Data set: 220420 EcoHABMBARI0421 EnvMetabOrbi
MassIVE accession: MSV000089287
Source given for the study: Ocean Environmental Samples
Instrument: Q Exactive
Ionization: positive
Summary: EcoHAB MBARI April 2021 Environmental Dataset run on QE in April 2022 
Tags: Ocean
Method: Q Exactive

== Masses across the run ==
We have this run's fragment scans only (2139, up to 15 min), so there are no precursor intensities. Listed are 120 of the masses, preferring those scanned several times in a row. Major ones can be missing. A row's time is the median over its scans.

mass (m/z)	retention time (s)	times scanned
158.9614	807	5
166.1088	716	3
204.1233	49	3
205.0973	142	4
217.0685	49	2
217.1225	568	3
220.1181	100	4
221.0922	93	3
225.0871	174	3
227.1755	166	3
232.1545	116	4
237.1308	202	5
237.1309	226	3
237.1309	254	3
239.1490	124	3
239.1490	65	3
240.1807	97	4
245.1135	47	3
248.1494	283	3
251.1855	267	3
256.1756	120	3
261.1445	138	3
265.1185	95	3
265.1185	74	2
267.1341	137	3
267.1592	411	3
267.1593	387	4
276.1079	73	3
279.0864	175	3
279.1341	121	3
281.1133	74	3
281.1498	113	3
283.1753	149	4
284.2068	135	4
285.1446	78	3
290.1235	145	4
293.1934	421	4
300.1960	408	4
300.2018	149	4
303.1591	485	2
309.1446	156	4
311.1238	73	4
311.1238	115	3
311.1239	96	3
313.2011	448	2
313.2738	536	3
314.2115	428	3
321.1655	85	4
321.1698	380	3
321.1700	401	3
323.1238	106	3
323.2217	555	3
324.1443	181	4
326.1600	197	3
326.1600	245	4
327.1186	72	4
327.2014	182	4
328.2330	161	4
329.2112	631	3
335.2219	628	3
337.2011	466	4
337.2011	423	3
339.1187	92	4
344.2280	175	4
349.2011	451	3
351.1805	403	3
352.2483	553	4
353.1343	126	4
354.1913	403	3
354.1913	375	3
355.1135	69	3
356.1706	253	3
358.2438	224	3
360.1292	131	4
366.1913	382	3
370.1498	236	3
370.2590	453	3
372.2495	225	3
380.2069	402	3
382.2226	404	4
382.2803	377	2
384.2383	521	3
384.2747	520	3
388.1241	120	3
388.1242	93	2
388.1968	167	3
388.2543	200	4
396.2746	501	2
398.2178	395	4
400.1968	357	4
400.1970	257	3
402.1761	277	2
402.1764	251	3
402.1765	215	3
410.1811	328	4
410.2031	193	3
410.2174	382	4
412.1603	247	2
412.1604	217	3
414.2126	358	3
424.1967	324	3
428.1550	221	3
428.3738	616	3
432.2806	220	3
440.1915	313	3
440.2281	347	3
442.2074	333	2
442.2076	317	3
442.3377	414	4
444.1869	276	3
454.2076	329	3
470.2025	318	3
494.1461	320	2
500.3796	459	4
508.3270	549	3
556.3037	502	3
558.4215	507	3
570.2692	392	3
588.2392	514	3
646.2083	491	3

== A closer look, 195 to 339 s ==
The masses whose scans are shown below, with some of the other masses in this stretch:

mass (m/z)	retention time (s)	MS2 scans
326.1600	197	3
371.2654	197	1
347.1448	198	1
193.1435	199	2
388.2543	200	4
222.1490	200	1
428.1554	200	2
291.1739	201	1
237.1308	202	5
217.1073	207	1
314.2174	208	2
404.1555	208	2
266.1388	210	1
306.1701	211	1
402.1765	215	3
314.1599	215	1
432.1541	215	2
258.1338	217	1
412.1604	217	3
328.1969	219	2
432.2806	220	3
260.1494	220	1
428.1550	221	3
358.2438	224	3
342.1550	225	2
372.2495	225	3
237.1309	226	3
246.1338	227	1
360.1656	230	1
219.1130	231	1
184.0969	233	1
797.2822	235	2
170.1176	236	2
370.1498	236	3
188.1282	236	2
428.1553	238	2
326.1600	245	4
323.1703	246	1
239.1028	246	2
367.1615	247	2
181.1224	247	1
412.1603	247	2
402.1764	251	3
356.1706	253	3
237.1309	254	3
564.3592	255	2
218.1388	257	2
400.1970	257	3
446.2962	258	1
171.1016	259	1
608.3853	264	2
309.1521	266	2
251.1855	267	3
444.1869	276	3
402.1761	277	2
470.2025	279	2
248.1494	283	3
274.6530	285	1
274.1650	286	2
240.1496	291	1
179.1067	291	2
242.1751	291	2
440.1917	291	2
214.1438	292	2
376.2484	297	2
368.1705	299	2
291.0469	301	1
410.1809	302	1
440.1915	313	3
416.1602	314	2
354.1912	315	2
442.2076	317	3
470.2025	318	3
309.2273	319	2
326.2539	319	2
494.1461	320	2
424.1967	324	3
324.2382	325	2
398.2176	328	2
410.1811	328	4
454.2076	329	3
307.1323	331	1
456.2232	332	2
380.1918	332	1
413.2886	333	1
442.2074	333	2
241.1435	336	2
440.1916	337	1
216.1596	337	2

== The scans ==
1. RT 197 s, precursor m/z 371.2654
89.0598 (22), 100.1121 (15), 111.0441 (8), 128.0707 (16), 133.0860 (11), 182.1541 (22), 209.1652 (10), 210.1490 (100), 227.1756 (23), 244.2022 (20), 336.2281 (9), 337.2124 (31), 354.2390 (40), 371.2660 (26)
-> Likely N'-[6-[(6-amino-6-oxohexanoyl)amino]hexyl]hexanediamide, NC(=O)CCCCC(=O)NCCCCCCNC(=O)CCCCC(N)=O (C18H34N4O4, [M+H]+). (p = 0.75).
Annotated peaks:
371.2660 C18H35N4O4+ (precursor)
354.2390 C18H32N3O4+ (NH3 lost)
336.2281 C18H30N3O3+ (H2O + NH3 lost)
244.2022 C12H26N3O2+ (*NCCCCCCNC(=O)CCCCC(N)=O)
227.1756 C12H23N2O2+ (*CCCCCCNC(=O)CCCCC(N)=O)
210.1490 C12H20NO2+ (C6H15N3O2 lost)
209.1652 C12H21N2O+ (C6H14N2O3 lost)
182.1541 C11H20NO+ (C7H15N3O3 lost)
128.0707 C6H10NO2+ (*C(=O)CCCCC(N)=O)
111.0441 C6H7O2+
100.1121 C6H14N+
Possible structures for C18H34N4O4 [M+H]+ (probability):
N'-[6-[(6-amino-6-oxohexanoyl)amino]hexyl]hexanediamide, NC(=O)CCCCC(=O)NCCCCCCNC(=O)CCCCC(N)=O (75%)
none of these (25%)

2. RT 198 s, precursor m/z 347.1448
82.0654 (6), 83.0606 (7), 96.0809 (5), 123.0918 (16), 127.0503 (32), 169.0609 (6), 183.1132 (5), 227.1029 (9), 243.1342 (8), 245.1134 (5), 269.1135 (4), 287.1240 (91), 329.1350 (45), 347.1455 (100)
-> Likely formula C14H22N2O8 ([M+H]+, ion C14H23N2O8+). (p = 0.96).
Annotated peaks:
347.1455 C14H23N2O8+ (precursor)
329.1350 C14H21N2O7+ (H2O lost)
287.1240 C12H19N2O6+ (C2H4O2 lost)
269.1135 C12H17N2O5+ (C2H6O3 lost)
245.1134 C10H17N2O5+ (C4H6O3 lost)
243.1342 C11H19N2O4+ (C3H4O4 lost)
227.1029 C10H15N2O4+ (C4H8O4 lost)
183.1132 C9H15N2O2+ (C5H8O6 lost)
169.0609 C7H9N2O3+ (C7H14O5 lost)
127.0503 C5H7N2O2+
123.0918 C7H11N2+
96.0809 C6H10N+
83.0606 C4H7N2+
82.0654 C5H8N+

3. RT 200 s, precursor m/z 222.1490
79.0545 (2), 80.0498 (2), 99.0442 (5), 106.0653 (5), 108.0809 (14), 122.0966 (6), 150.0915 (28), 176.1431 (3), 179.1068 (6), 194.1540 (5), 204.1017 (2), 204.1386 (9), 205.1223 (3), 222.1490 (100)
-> Composition C13H20NO2+; not identified further. (p = 1.00).
Annotated peaks:
222.1490 C13H20NO2+ (precursor)
205.1223 C13H17O2+ (NH3 lost)
204.1386 C13H18NO+ (H2O lost)
194.1540 C12H20NO+ (CO lost)
179.1068 C11H15O2+ (C2H5N lost)
176.1431 C12H18N+ (CH2O2 lost)
150.0915 C9H12NO+ (C4H8O lost)
122.0966 C8H12N+ (C5H8O2 lost)
108.0809 C7H10N+ (C6H10O2 lost)
106.0653 C7H8N+ (C6H12O2 lost)
99.0442 C5H7O2+ (C8H13N lost)
80.0498 C5H6N+ (C8H14O2 lost)
79.0545 C6H7+ (C7H13NO2 lost)

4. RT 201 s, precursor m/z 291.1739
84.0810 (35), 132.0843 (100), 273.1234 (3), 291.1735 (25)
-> Likely formula C13H26N2O3S ([M+H]+, ion C13H27N2O3S+). (p = 1.00). Likely class: Carboxylic acids and derivatives.
Annotated peaks:
291.1735 C13H27N2O3S+ (precursor)
132.0843 C6H14NS+ (C7H13NO3 lost)
84.0810 C5H10N+

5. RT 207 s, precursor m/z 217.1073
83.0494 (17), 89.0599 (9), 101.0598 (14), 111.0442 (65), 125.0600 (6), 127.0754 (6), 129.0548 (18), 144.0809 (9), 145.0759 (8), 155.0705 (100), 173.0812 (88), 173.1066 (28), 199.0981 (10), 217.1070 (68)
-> [M+H]+ of C10H16O5; a weak lead is Lactone G (AA-DEG), O=C1CCCCC(=O)OCCOCCO1 or something close to it. (p = 0.60).
Annotated peaks:
217.1070 C10H17O5+ (precursor)
173.0812 C8H13O4+ (C2H4O lost)
155.0705 C8H11O3+ (C2H6O2 lost)
129.0548 C6H9O3+ (C4H8O2 lost)
127.0754 C7H11O2+ (C3H6O3 lost)
125.0600 C7H9O2+ (C3H8O3 lost)
111.0442 C6H7O2+ (C4H10O3 lost)
101.0598 C5H9O2+ (C5H8O3 lost)
89.0599 C4H9O2+ (C6H8O3 lost)
83.0494 C5H7O+ (C5H10O4 lost)
Possible structures for C10H16O5 [M+H]+ (probability):
Lactone G (AA-DEG), O=C1CCCCC(=O)OCCOCCO1 (30%)
none of these (70%)

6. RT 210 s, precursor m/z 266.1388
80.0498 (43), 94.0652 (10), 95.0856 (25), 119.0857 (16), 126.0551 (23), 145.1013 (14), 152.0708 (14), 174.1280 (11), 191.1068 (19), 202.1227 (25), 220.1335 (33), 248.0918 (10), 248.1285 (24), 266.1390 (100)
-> Composition C14H20NO4+; not identified further. (p = 0.99).
Annotated peaks:
266.1390 C14H20NO4+ (precursor)
248.1285 C14H18NO3+ (H2O lost)
220.1335 C13H18NO2+ (CH2O2 lost)
202.1227 C13H16NO+ (CH2O2 + H2O lost)
191.1068 C12H15O2+ (C2H5NO2 lost)
174.1280 C12H16N+ (C2H4O4 lost)
152.0708 C8H10NO2+ (C6H10O2 lost)
145.1013 C11H13+ (C3H7NO4 lost)
126.0551 C6H8NO2+ (C8H12O2 lost)
119.0857 C9H11+ (C5H9NO4 lost)
95.0856 C7H11+ (C7H9NO4 lost)
94.0652 C6H8N+ (C8H12O4 lost)
80.0498 C5H6N+ (C9H14O4 lost)

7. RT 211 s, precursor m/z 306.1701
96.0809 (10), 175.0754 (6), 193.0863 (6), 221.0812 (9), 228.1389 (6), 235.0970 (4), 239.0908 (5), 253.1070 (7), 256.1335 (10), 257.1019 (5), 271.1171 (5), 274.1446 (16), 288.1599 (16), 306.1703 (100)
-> Likely formula C17H23NO4 ([M+H]+, ion C17H24NO4+). (p = 0.84).
Annotated peaks:
306.1703 C17H24NO4+ (precursor)
288.1599 C17H22NO3+ (H2O lost)
274.1446 C16H20NO3+ (CH4O lost)
256.1335 C16H18NO2+
235.0970 C13H15O4+ (C4H9N lost)
228.1389 C15H18NO+ (C2H6O3 lost)
221.0812 C12H13O4+ (C5H11N lost)
193.0863 C11H13O3+ (C6H11NO lost)
175.0754 C11H11O2+ (C6H13NO2 lost)
96.0809 C6H10N+

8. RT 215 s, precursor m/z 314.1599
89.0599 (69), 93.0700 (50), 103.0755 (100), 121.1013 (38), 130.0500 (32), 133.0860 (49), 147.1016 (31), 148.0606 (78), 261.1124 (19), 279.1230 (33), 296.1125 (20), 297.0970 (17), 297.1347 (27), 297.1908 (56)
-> [M+H]+ of C15H23NO6; probably CC(=CCNC(CCC(=O)O)C(=O)O)CCC=C(C)C(=O)O or a near isomer. (p = 0.76). Likely class: Carboxylic acids and derivatives.
Annotated peaks:
279.1230 C15H19O5+ (H2O + NH3 lost)
261.1124 C15H17O4+ (2 H2O + NH3 lost)
148.0606 C5H10NO4+ (C10H14O2 lost)
147.1016 C7H15O3+ (C8H9NO3 lost)
133.0860 C6H13O3+ (C9H11NO3 lost)
130.0500 C5H8NO3+ (C10H16O3 lost)
121.1013 C9H13+ (C6H11NO6 lost)
103.0755 C5H11O2+
93.0700 C7H9+
89.0599 C4H9O2+
Possible structures for C15H23NO6 [M+H]+ (probability):
CC(=CCNC(CCC(=O)O)C(=O)O)CCC=C(C)C(=O)O (16%)
none of these (84%)

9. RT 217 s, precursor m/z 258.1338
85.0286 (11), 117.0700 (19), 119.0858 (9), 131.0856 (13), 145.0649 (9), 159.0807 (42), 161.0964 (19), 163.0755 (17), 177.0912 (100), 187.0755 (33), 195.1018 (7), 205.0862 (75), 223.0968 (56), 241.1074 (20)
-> Composition C12H20NO5+; not identified further. (p = 1.00).
Annotated peaks:
241.1074 C12H17O5+ (NH3 lost)
223.0968 C12H15O4+ (H2O + NH3 lost)
205.0862 C12H13O3+ (2 H2O + NH3 lost)
195.1018 C11H15O3+ (CH5NO2 lost)
187.0755 C12H11O2+
177.0912 C11H13O2+
163.0755 C10H11O2+
161.0964 C11H13O+
159.0807 C11H11O+
145.0649 C10H9O+
131.0856 C10H11+
119.0858 C9H11+ (C3H9NO5 lost)
117.0700 C9H9+
85.0286 C4H5O2+ (C8H15NO3 lost)

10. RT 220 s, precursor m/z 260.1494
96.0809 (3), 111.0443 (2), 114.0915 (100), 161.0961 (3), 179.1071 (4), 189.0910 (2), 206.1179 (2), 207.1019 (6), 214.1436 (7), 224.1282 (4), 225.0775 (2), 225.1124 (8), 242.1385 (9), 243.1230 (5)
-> Likely formula C12H21NO5 ([M+H]+, ion C12H22NO5+). (p = 0.98).
Annotated peaks:
243.1230 C12H19O5+ (NH3 lost)
242.1385 C12H20NO4+ (H2O lost)
225.1124 C12H17O4+ (H2O + NH3 lost)
224.1282 C12H18NO3+ (2 H2O lost)
214.1436 C11H20NO3+ (CH2O2 lost)
207.1019 C12H15O3+ (2 H2O + NH3 lost)
179.1071 C11H15O2+
114.0915 C6H12NO+ (C6H10O4 lost)
Possible structures for C12H21NO5 [M+H]+ (probability):
6-(5-carboxypentylamino)-6-oxohexanoic acid, O=C(O)CCCCCNC(=O)CCCCC(=O)O (18%)
none of these (82%)

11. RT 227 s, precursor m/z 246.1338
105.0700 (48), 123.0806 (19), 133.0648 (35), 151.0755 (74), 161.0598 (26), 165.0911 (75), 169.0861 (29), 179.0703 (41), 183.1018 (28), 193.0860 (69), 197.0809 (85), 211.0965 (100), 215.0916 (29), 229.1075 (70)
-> Composition C11H20NO5+; not identified further. (p = 1.00).
Annotated peaks:
229.1075 C11H17O5+ (NH3 lost)
215.0916 C10H15O5+ (CH5N lost)
211.0965 C11H15O4+ (H2O + NH3 lost)
197.0809 C10H13O4+
193.0860 C11H13O3+ (2 H2O + NH3 lost)
183.1018 C10H15O3+ (CH5NO2 lost)
179.0703 C10H11O3+
169.0861 C9H13O3+ (C2H7NO2 lost)
165.0911 C10H13O2+
161.0598 C10H9O2+
151.0755 C9H11O2+
133.0648 C9H9O+
123.0806 C8H11O+ (C3H9NO4 lost)
105.0700 C8H9+

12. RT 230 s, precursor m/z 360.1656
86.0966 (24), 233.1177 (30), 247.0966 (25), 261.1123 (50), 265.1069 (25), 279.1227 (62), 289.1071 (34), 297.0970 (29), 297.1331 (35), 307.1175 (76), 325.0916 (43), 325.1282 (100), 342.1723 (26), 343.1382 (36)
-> Composition C16H26NO8+; not identified further. (p = 1.00).
Annotated peaks:
343.1382 C16H23O8+ (NH3 lost)
325.1282 C16H21O7+ (H2O + NH3 lost)
307.1175 C16H19O6+ (2 H2O + NH3 lost)
297.1331 C15H21O6+ (CH5NO2 lost)
297.0970 C14H17O7+
289.1071 C16H17O5+
279.1227 C15H19O5+
265.1069 C14H17O5+
261.1123 C15H17O4+
247.0966 C14H15O4+
233.1177 C14H17O3+

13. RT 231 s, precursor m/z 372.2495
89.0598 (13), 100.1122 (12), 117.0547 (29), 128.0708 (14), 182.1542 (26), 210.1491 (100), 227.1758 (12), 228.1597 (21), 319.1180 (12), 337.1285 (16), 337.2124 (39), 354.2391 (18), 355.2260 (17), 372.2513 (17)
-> Likely formula C18H33N3O5 ([M+H]+, ion C18H34N3O5+). (p = 0.82).
Annotated peaks:
372.2513 C18H34N3O5+ (precursor)
354.2391 C18H32N3O4+ (H2O lost)
337.2124 C18H29N2O4+ (H2O + NH3 lost)
228.1597 C12H22NO3+ (C6H12N2O2 lost)
227.1758 C12H23N2O2+ (C6H11NO3 lost)
210.1491 C12H20NO2+ (C6H14N2O3 lost)
182.1542 C11H20NO+ (C7H14N2O4 lost)
128.0708 C6H10NO2+
117.0547 C5H9O3+
100.1122 C6H14N+

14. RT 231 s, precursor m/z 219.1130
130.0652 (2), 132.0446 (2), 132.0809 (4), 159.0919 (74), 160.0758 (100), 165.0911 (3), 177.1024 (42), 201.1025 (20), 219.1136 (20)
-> Likely formula C12H14N2O2 ([M+H]+, ion C12H15N2O2+). (p = 1.00). Likely class: Indoles and derivatives.
Annotated peaks:
219.1136 C12H15N2O2+ (precursor)
201.1025 C12H13N2O+ (H2O lost)
177.1024 C10H13N2O+ (C2H2O lost)
160.0758 C10H10NO+ (C2H5NO lost)
159.0919 C10H11N2+ (C2H4O2 lost)
132.0809 C9H10N+ (C3H5NO2 lost)
Possible structures for C12H14N2O2 [M+H]+ (probability):
N-Acetylserotonin, CC(=O)NCCc1c[nH]c2ccc(O)cc12 (11%)
3a-acetoxyl-1,2,3,3a,8,8a-hexahydropyrrolo-[2,3-b]indol, CC(=O)OC12CCNC1Nc1ccccc12 (3%)
none of these (86%)

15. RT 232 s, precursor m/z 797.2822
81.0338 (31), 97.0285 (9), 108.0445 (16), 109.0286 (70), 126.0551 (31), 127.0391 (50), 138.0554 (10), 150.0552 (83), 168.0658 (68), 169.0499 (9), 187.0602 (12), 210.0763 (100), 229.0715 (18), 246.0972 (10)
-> Ion formula probably C32H49N2O21+. (p = 0.55).
Annotated peaks:
246.0972 C10H16NO6+
229.0715 C10H13O6+
210.0763 C10H12NO4+
187.0602 C8H11O5+
169.0499 C8H9O4+
168.0658 C8H10NO3+
150.0552 C8H8NO2+
138.0554 C7H8NO2+
127.0391 C6H7O3+
126.0551 C6H8NO2+
109.0286 C6H5O2+
108.0445 C6H6NO+
97.0285 C5H5O2+
81.0338 C5H5O+

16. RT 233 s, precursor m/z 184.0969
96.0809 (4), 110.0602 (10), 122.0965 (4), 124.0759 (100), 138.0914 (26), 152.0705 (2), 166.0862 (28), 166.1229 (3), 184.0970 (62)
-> Composition C9H14NO3+; not identified further. (p = 1.00).
Annotated peaks:
184.0970 C9H14NO3+ (precursor)
166.0862 C9H12NO2+ (H2O lost)
138.0914 C8H12NO+ (CH2O2 lost)
124.0759 C7H10NO+ (C2H4O2 lost)
110.0602 C6H8NO+ (C3H6O2 lost)

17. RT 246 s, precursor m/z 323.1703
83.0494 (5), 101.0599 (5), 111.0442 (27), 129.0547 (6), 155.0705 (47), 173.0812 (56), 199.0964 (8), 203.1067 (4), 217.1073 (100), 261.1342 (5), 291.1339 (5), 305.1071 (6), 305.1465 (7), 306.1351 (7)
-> Composition C14H27O8+; not identified further. (p = 1.00).
Annotated peaks:
261.1342 C12H21O6+ (C2H6O2 lost)
217.1073 C10H17O5+ (C4H10O3 lost)
203.1067 C13H15O2+
173.0812 C8H13O4+ (C6H14O4 lost)
155.0705 C8H11O3+
129.0547 C6H9O3+ (C8H18O5 lost)
111.0442 C6H7O2+
101.0599 C5H9O2+
83.0494 C5H7O+

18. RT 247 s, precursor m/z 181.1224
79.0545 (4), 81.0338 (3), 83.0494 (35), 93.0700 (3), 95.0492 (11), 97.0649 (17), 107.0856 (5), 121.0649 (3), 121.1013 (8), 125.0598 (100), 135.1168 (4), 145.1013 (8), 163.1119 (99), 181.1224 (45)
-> Likely formula C11H16O2 ([M+H]+, ion C11H17O2+). (p = 0.96).
Annotated peaks:
181.1224 C11H17O2+ (precursor)
163.1119 C11H15O+ (H2O lost)
145.1013 C11H13+ (2 H2O lost)
125.0598 C7H9O2+ (C4H8 lost)
121.1013 C9H13+ (C2H4O2 lost)
107.0856 C8H11+ (C3H6O2 lost)
97.0649 C6H9O+ (C5H8O lost)
95.0492 C6H7O+ (C5H10O lost)
83.0494 C5H7O+ (C6H10O lost)
Possible structures for C11H16O2 [M+H]+ (probability):
3-methyl-1-(7-oxabicyclo[2.2.1]heptan-2-yl)but-2-en-1-one, CC(C)=CC(=O)C1CC2CCC1O2 (10%)
2,2-dimethyl-5,6,7,8-tetrahydro-3H-chromen-4-one, CC1(C)CC(=O)C2=C(CCCC2)O1 (6%)
CC(C)=CC(=O)CC1CCCC1=O (in silico) (3%)
none of these (81%)

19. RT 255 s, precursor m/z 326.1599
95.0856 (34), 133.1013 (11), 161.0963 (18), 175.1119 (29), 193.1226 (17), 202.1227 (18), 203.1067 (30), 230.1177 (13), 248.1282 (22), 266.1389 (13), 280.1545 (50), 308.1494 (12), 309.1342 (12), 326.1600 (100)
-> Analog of 3-Pyrrolidineacetic acid, 2-carboxy-4-[(1Z,3E,5R)-5-carboxy-1-methyl-1,3-hexadien-1-yl]-, (2S,3S,4S)- (CC(=CC=CC(C)C(=O)O)C1CNC(C(=O)O)C1CC(=O)O); mass difference +14.0157, +CH2. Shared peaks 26, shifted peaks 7. Ion C16H24NO6+, neutral C16H23NO6. Probably one more CH2 (methylated form or homolog); the site is not known. The link is tentative.
Annotated peaks:
326.1600 C16H24NO6+ (precursor)
308.1494 C16H22NO5+ (H2O lost)
280.1545 C15H22NO4+ (CH2O2 lost)
266.1389 C14H20NO4+ (C2H4O2 lost)
248.1282 C14H18NO3+ (C2H6O3 lost)
230.1177 C14H16NO2+
203.1067 C13H15O2+ (C3H9NO4 lost)
202.1227 C13H16NO+ (C3H8O5 lost)
193.1226 C12H17O2+ (C4H7NO4 lost)
175.1119 C12H15O+ (C4H9NO5 lost)
161.0963 C11H13O+ (C5H11NO5 lost)
133.1013 C10H13+ (C6H11NO6 lost)
95.0856 C7H11+

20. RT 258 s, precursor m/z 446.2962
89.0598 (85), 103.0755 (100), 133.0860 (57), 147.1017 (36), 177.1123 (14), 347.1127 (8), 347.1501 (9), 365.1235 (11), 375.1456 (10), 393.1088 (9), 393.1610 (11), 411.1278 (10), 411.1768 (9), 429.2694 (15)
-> Likely formula C19H40O10 ([M+NH4]+, ion C19H44NO10+). (p = 0.99). Likely class: Organooxygen compounds.
Annotated peaks:
429.2694 C19H41O10+ (NH3 lost)
177.1123 C8H17O4+
147.1017 C7H15O3+
133.0860 C6H13O3+
103.0755 C5H11O2+
89.0598 C4H9O2+
Possible structures for C19H40O10 [M+NH4]+ (probability):
nonaethylene glycol monomethyl ether, COCCOCCOCCOCCOCCOCCOCCOCCOCCO (25%)
none of these (75%)

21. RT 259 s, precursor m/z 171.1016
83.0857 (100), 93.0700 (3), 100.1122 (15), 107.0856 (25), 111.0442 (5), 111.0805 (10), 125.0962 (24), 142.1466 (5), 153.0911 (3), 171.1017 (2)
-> Composition C9H15O3+; not identified further. (p = 1.00). Likely class: Lactones.
Annotated peaks:
171.1017 C9H15O3+ (precursor)
125.0962 C8H13O+ (CH2O2 lost)
111.0805 C7H11O+ (C2H4O2 lost)
111.0442 C6H7O2+ (C3H8O lost)
107.0856 C8H11+ (CH2O2 + H2O lost)
83.0857 C6H11+ (C3H4O3 lost)

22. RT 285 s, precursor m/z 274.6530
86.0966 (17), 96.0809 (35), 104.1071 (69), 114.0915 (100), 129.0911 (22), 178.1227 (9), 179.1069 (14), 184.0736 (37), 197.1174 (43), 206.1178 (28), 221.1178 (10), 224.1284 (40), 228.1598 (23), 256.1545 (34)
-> No formula scored well. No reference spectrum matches.

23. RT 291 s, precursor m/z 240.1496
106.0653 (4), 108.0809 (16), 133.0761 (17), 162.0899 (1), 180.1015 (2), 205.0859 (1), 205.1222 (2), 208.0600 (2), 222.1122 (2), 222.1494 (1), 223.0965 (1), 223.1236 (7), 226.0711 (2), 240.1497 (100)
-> [M+H]+ of C15H17N3; best candidate, uncertain: Ditolylguanidine, Cc1ccccc1N=C(N)Nc1ccccc1C. This spectrum alone may not be enough to confirm it. (p = 0.67).
Annotated peaks:
240.1497 C15H18N3+ (precursor)
223.1236 C15H15N2+ (NH3 lost)
133.0761 C8H9N2+ (C7H9N lost)
108.0809 C7H10N+ (C8H8N2 lost)
106.0653 C7H8N+ (C8H10N2 lost)
Possible structures for C15H17N3 [M+H]+ (probability):
Ditolylguanidine, Cc1ccccc1N=C(N)Nc1ccccc1C (67%)
none of these (33%)

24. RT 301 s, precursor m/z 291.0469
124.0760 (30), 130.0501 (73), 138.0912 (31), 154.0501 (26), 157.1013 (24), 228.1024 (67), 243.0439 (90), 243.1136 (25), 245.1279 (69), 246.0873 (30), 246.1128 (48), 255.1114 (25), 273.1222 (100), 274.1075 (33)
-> Losses from the precursor: CH4S to 243.0439. Low-mass fragments fit 130.0501 C5H8NO3+. No formula scored well. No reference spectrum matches.

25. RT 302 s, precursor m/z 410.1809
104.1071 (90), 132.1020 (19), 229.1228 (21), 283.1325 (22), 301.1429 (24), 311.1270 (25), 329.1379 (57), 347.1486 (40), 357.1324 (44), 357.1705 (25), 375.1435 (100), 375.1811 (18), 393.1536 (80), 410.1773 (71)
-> Losses from the precursor: NH3 to 393.1536, H2O + NH3 to 375.1435. Candidate ion formulas, none certain: C20H28NO8+ 0.80. If C20H28NO8+: assigned product ions: 393.1536 C20H25O8+, 375.1435 C20H23O7+, 347.1486 C19H23O6+, 329.1379 C19H21O5+, 301.1429 C18H21O4+, 283.1325 C18H19O3+, 229.1228 C15H17O2+. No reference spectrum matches.

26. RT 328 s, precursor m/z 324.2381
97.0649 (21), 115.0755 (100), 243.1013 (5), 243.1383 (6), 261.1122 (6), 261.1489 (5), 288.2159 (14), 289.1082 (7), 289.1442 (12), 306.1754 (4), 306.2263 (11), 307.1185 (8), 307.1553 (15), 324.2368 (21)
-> Likely formula C15H30O6 ([M+NH4]+, ion C15H34NO6+). A better scan would help confirm this. (p = 0.89).
Annotated peaks:
324.2368 C15H34NO6+ (precursor)
115.0755 C6H11O2+
97.0649 C6H9O+

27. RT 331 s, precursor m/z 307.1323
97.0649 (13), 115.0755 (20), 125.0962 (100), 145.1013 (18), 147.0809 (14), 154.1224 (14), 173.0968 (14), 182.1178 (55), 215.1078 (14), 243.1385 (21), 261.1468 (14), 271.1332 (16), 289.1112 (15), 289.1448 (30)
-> Low-mass fragments fit 154.1224 C9H16NO+, 145.1013 C11H13+, 125.0962 C8H13O+, 115.0755 C6H11O2+, 97.0649 C6H9O+. Candidate ion formulas, none certain: C12H23N2O5S+ 0.15. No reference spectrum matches.

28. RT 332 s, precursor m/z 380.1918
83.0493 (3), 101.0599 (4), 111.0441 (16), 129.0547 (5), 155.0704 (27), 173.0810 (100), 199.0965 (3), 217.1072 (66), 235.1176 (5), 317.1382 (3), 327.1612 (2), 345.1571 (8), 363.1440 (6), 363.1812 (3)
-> Likely O=C(O)CCCCC(=O)OCCOCCOC(=O)CCCCC(=O)O (C16H26O9, [M+NH4]+). (p = 0.78). Likely class: Carboxylic acids and derivatives.
Annotated peaks:
235.1176 C10H19O6+ (*OCCOCCOC(=O)CCCCC(=O)O)
217.1072 C10H17O5+ (*CCOCCOC(=O)CCCCC(=O)O)
173.0810 C8H13O4+ (*CCOC(=O)CCCCC(=O)O)
155.0704 C8H11O3+
129.0547 C6H9O3+ (*C(=O)CCCCC(=O)O)
111.0441 C6H7O2+
101.0599 C5H9O2+ (*CCCCC(=O)O)
Possible structures for C16H26O9 [M+NH4]+ (probability):
O=C(O)CCCCC(=O)OCCOCCOC(=O)CCCCC(=O)O (78%)
none of these (22%)

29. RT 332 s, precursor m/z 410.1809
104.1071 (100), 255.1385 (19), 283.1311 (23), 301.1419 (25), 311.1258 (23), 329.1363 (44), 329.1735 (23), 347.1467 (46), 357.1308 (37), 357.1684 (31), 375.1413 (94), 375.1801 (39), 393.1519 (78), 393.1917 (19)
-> Low-mass fragments fit 104.1071 C5H14NO+. Often a marker: 104.1071 (choline); isomers are possible. No formula scored well. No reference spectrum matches.

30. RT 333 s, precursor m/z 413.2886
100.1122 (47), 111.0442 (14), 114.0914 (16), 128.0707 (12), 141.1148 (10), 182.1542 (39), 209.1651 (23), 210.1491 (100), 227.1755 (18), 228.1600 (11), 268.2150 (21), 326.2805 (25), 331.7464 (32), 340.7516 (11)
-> Low-mass fragments fit 128.0707 C6H10NO2+, 114.0914 C6H12NO+, 111.0442 C6H7O2+, 100.1122 C6H14N+. No formula scored well. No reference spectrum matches.

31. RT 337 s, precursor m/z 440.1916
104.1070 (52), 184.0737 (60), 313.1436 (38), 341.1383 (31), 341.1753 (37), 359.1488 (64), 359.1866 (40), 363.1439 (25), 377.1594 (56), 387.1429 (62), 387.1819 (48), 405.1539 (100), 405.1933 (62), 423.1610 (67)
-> Losses from the precursor: H2O + NH3 to 405.1539. Low-mass fragments fit 104.1070 C5H14NO+. Often a marker: 104.1070 (choline); isomers are possible. No formula scored well. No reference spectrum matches.

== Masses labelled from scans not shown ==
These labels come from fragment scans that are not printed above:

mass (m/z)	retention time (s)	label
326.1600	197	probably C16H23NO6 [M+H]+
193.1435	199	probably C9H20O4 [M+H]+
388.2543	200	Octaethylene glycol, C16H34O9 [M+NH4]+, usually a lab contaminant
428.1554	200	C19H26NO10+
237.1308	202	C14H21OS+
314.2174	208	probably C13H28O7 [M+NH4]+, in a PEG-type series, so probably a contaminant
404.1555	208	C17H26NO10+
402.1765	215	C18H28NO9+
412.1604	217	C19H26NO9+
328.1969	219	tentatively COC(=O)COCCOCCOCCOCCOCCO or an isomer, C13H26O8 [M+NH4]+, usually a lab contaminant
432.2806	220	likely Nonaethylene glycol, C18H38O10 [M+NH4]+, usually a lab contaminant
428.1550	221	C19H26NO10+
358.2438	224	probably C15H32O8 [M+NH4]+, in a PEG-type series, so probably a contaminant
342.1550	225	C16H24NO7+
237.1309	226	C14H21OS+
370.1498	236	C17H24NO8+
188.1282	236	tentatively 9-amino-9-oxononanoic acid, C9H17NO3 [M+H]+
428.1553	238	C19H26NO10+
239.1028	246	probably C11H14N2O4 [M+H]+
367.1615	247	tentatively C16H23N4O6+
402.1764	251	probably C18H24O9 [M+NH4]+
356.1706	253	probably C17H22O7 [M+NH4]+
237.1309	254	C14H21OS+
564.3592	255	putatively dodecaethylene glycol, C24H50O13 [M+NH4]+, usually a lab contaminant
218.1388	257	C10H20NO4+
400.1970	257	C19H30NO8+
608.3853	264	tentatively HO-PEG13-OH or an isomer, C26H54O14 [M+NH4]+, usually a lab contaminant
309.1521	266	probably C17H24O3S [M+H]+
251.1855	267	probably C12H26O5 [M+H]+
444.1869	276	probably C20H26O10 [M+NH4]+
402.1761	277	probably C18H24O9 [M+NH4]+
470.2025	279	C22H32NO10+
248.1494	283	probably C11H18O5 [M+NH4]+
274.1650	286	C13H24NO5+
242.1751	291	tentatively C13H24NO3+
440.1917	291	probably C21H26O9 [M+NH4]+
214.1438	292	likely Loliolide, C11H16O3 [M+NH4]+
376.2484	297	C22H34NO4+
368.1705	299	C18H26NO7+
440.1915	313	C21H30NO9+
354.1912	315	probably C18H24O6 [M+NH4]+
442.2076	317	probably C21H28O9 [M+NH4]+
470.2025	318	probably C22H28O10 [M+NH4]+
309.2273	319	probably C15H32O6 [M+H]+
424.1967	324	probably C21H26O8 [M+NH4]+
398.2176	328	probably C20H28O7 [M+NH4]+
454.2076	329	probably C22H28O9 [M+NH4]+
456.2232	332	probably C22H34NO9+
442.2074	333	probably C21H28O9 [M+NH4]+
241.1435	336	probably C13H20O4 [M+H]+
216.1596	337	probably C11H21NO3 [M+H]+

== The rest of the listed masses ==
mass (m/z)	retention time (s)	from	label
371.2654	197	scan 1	likely N'-[6-[(6-amino-6-oxohexanoyl)amino]hexyl]hexanediamide, C18H34N4O4 [M+H]+, usually a lab contaminant
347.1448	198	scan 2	probably C14H22N2O8 [M+H]+
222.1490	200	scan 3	C13H20NO2+
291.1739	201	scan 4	probably C13H26N2O3S [M+H]+
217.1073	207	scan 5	tentatively Lactone G (AA-DEG) or an isomer, C10H16O5 [M+H]+, usually a lab contaminant
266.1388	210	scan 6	C14H20NO4+
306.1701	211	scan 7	probably C17H23NO4 [M+H]+
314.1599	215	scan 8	likely CC(=CCNC(CCC(=O)O)C(=O)O)CCC=C(C)C(=O)O or an isomer, C15H23NO6 [M+H]+
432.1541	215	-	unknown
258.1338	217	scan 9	C12H20NO5+
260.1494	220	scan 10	probably C12H21NO5 [M+H]+
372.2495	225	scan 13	probably C18H33N3O5 [M+H]+
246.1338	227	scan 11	C11H20NO5+
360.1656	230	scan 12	C16H26NO8+
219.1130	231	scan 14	probably C12H14N2O2 [M+H]+
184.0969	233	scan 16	C9H14NO3+
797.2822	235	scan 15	tentatively C32H49N2O21+
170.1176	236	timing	probably [M+H-H2O]+ of the molecule that gives 188.1282 (tentatively 9-amino-9-oxononanoic acid)
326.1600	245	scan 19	C16H24NO6+
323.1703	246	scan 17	C14H27O8+
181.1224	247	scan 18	probably C11H16O2 [M+H]+
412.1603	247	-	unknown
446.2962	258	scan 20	probably C19H40O10 [M+NH4]+, in a PEG-type series, so probably a contaminant
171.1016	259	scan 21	C9H15O3+
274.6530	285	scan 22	unknown
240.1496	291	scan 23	tentatively Ditolylguanidine, C15H17N3 [M+H]+, usually a lab contaminant
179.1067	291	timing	probably [M+H-H2O]+ of the molecule that gives 214.1438 (likely Loliolide)
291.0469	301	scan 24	unknown
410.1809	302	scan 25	unknown
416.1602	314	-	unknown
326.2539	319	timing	probably [M+NH4]+ of the molecule that gives 309.2273 (C15H32O6)
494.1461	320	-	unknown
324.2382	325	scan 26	probably C15H30O6 [M+NH4]+
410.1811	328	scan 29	unknown
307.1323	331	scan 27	unknown
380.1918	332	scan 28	likely O=C(O)CCCCC(=O)OCCOCCOC(=O)CCCCC(=O)O, C16H26O9 [M+NH4]+, usually a lab contaminant
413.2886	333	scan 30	unknown
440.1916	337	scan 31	unknown

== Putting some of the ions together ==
- At 236 s, 2 masses probably come from one molecule, tentatively 9-amino-9-oxononanoic acid (C9H17NO3): 188.1282 [M+H]+ and 170.1176 [M+H-H2O]+.
- At 292 s, 2 masses probably come from one molecule, likely Loliolide (C11H16O3): 214.1438 [M+NH4]+ and 179.1067 [M+H-H2O]+.
- At 319 s, 2 masses probably come from one molecule, C15H32O6: 309.2273 [M+H]+ and 326.2539 [M+NH4]+.